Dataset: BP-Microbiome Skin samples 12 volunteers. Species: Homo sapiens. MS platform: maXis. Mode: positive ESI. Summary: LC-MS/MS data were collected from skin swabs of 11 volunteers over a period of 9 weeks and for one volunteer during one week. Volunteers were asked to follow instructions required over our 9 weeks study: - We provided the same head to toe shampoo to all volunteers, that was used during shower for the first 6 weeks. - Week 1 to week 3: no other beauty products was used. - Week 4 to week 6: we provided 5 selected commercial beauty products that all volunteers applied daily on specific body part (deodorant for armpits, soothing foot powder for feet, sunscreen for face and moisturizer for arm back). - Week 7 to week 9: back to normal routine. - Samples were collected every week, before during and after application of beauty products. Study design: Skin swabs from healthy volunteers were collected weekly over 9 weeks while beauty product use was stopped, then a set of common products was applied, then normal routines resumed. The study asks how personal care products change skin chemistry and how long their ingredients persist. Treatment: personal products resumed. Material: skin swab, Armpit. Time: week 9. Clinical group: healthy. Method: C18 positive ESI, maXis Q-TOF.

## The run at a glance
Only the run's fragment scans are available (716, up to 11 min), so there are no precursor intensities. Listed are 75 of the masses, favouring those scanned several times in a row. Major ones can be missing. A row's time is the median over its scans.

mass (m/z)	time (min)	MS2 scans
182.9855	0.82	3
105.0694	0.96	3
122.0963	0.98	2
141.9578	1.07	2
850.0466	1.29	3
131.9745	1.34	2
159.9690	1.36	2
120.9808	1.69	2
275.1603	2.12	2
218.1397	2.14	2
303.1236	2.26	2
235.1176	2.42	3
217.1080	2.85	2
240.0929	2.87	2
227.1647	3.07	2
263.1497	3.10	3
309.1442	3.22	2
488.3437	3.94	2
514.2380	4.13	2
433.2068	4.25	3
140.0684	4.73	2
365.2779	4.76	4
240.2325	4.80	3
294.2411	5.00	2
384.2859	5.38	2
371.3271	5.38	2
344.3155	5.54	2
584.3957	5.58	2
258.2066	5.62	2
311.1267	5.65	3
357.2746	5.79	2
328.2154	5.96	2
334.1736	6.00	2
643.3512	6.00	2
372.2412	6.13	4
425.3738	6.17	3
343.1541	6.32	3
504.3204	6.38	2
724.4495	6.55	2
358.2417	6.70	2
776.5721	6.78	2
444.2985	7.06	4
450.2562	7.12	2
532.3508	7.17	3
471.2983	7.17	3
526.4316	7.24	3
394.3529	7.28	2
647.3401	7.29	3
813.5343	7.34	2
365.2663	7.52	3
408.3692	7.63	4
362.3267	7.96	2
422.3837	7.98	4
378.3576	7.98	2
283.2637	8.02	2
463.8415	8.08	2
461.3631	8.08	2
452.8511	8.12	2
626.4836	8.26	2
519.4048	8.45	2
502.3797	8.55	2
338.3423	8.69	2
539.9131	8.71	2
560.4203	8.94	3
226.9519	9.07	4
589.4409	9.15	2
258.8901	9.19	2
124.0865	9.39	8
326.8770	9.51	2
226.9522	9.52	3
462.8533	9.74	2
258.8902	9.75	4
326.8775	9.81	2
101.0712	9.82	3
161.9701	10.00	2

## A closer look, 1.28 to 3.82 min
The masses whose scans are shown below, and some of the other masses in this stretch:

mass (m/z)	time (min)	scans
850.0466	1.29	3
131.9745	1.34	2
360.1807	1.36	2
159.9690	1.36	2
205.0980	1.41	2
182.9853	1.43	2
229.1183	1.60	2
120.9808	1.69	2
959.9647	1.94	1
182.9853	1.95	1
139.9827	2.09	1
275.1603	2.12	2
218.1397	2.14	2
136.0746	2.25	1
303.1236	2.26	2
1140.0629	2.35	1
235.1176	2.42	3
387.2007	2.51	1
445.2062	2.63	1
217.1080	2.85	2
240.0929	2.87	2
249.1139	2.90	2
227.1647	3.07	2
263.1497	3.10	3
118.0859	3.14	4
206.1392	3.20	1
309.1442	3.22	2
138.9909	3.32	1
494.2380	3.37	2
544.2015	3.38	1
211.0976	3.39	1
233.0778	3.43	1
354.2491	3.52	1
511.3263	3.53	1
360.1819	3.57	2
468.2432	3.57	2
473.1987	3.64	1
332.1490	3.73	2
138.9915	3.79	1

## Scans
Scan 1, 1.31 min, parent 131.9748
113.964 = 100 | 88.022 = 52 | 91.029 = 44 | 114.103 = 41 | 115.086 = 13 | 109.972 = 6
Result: Mass differences fit H2O to 113.964.

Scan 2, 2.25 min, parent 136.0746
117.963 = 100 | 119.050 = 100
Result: Tentative composition C6H11NNaO+. This ion alone may not settle the call.

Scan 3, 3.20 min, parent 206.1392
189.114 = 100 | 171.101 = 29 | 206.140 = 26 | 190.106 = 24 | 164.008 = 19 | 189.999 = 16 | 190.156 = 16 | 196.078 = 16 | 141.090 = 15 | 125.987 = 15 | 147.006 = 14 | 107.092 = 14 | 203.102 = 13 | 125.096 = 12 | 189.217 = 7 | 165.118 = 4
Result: Tentative composition C9H20NO4+.

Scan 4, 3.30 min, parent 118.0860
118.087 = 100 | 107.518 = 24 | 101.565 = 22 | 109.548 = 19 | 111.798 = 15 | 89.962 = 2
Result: Tentative composition C5H12NO2+. This scan alone may not settle the call.

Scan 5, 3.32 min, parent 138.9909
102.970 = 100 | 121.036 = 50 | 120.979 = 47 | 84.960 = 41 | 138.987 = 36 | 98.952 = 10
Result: Reads as inorganic or metal-containing ion. This scan alone may not settle the call. Estimated probability 0.78.

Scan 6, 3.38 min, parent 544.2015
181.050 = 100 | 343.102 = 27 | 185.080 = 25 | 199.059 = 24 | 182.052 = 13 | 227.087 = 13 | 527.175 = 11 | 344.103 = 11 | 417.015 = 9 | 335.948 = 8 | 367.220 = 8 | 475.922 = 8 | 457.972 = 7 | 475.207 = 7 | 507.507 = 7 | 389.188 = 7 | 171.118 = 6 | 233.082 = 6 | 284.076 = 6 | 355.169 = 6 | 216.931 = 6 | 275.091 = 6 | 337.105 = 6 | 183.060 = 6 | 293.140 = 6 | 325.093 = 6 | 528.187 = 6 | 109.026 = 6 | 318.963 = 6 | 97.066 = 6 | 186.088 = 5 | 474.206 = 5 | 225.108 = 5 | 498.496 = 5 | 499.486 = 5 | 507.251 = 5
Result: C24H34NO13+; most likely C24H30O13 as [M+NH4]+. No structure assigned. Estimated probability 0.84.
Peaks: 527.175 C24H31O13+ (NH3 lost); 343.102 C15H19O9+; 325.093 C15H17O8+; 293.140 C16H21O5+; 284.076 C12H14NO7+; 275.091 C15H15O5+; 233.082 C13H13O4+; 227.087 C18H11+; 199.059 C9H11O5+; 185.080 C9H13O4+; 181.050 C9H9O4+; 171.118 C13H15+
Ranked candidates for C24H30O13 [M+NH4]+: COc1cc(C(=O)OCC2OC(Oc3cc(OC)c(OC)c(OC)c3)C(O)C(O)C2O)cc(OC)c1O, p=0.29; none of these, p=0.71

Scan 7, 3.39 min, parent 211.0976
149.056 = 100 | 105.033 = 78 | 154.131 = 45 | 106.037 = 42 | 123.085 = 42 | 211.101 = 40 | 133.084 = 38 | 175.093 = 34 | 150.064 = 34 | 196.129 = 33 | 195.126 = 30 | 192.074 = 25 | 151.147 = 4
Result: Composition C11H15O4+; not identified further. This scan alone may not settle the call. Much of the strong signal is not assigned to this ion.

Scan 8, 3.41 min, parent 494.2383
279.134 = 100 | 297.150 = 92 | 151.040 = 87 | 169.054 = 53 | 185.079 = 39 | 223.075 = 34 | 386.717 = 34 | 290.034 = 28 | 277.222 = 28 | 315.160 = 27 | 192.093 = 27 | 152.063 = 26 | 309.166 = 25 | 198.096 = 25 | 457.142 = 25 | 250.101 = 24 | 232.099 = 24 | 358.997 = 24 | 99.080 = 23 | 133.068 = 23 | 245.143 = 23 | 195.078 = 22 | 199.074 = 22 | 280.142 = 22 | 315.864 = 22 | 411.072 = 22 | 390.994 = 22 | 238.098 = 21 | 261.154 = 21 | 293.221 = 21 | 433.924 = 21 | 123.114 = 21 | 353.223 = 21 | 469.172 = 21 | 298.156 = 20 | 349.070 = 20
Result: Composition C25H36NO9+; not identified further. This scan alone may not settle the call.

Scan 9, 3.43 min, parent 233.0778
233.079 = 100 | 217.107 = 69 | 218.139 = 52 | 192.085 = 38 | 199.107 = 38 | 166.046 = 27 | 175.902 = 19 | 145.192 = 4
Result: Tentative composition C11H14NaO4+. This ion alone may not settle the call. Much of the strong signal is not assigned to this ion.

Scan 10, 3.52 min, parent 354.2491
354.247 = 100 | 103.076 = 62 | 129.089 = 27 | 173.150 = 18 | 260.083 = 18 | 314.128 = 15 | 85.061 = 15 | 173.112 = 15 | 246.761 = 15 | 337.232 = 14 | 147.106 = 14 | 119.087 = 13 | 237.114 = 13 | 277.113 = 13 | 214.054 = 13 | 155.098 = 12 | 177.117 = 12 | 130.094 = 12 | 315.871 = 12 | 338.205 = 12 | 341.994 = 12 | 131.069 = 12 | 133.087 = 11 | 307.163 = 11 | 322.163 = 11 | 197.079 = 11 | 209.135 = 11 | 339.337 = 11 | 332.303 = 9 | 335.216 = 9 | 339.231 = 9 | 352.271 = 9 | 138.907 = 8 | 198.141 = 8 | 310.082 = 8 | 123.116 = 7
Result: Tentative composition C16H36NO7+. The call may need more than this one scan. Much of the strong signal is not assigned to this ion.

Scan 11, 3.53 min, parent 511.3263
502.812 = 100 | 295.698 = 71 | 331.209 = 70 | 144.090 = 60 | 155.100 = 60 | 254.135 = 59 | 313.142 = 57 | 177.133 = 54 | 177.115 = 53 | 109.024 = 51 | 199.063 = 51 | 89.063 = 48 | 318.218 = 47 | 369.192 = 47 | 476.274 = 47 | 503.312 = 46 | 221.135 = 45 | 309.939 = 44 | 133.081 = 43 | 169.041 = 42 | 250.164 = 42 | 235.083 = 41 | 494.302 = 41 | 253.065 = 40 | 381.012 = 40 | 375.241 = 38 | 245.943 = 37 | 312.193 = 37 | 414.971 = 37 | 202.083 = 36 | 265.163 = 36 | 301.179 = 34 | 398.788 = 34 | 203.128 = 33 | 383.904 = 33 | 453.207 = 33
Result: Mass differences fit NH3 to 494.302.

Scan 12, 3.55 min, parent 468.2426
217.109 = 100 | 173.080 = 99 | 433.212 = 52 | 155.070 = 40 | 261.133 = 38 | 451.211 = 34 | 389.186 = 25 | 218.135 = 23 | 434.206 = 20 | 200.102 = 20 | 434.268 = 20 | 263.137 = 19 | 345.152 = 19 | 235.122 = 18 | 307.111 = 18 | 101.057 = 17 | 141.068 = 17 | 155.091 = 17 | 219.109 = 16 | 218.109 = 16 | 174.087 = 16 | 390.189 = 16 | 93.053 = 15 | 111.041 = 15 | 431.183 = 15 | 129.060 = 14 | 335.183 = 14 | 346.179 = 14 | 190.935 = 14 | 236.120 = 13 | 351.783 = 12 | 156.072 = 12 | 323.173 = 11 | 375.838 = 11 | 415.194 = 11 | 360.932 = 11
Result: Composition C20H38NO11+; not identified further. Estimated probability 0.97. Likely class: Carboxylic acids and derivatives. This scan alone may not settle the call.
Peaks: 415.194 C20H31O9+ (2 H2O + NH3 lost); 335.183 C19H27O5+; 261.133 C12H21O6+; 173.080 C8H13O4+; 155.070 C8H11O3+

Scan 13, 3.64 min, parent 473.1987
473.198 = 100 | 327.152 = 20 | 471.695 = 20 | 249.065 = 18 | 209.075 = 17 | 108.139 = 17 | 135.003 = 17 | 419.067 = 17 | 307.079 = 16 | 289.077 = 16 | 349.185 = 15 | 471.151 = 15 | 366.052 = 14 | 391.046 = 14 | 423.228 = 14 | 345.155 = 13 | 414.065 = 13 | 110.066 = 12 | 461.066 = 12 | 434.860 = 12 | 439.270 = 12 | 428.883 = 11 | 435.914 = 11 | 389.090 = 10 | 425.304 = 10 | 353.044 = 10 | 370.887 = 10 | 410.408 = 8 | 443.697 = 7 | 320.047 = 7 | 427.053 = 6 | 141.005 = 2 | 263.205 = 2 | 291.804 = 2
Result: Composition C20H34NaO11+; not identified further. This ion alone may not settle the call. Much of the strong signal is not assigned to this ion.

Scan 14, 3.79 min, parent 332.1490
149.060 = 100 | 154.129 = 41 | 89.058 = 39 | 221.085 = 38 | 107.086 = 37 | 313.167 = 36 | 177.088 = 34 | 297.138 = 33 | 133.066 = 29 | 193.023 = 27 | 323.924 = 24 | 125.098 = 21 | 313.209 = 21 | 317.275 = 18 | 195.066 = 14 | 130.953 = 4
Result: Tentative composition C18H22NO5+. Much of the strong signal is not assigned to this ion.

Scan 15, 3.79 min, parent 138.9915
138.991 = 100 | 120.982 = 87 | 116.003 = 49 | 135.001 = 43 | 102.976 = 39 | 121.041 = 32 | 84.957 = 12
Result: Reads as inorganic or metal-containing ion. This scan alone may not settle the call. Estimated probability 0.77.

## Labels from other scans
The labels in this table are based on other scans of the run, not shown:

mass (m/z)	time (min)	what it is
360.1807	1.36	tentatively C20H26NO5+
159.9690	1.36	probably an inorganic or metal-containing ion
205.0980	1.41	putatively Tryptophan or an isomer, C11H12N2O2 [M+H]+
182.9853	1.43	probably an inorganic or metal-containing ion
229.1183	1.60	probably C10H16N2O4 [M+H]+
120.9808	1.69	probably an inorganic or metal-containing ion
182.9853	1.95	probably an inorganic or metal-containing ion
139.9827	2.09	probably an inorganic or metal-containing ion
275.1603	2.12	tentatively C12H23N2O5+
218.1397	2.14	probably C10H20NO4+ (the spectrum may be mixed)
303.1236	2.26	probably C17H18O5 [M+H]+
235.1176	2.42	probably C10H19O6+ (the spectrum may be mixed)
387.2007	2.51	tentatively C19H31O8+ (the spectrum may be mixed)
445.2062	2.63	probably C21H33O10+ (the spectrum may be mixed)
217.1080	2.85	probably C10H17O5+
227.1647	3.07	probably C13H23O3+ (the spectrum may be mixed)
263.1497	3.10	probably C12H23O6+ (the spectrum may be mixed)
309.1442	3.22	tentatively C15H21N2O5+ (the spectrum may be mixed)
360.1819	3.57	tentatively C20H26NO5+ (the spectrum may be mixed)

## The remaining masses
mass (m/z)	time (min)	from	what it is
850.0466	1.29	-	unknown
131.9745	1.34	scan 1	unknown
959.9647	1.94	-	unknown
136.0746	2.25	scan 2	tentatively C6H11NNaO+
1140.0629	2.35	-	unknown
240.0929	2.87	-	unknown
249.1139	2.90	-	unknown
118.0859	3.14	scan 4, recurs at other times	tentatively C5H12NO2+ (perhaps background, or a peak's tail)
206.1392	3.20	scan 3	tentatively C9H20NO4+
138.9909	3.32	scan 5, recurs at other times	probably an inorganic or metal-containing ion (perhaps background, or a peak's tail)
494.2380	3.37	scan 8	probably C25H36NO9+
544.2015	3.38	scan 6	probably C24H30O13 [M+NH4]+
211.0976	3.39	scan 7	probably C11H15O4+ (the spectrum may be mixed)
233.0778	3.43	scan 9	tentatively C11H14NaO4+ (the spectrum may be mixed)
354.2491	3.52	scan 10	tentatively C16H36NO7+ (the spectrum may be mixed)
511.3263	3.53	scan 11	unknown
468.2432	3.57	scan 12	probably C20H38NO11+
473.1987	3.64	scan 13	probably C20H34NaO11+ (the spectrum may be mixed)
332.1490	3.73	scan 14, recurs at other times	tentatively C18H22NO5+ (the spectrum may be mixed) (perhaps background, or a peak's tail)
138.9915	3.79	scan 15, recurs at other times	probably an inorganic or metal-containing ion (perhaps background, or a peak's tail)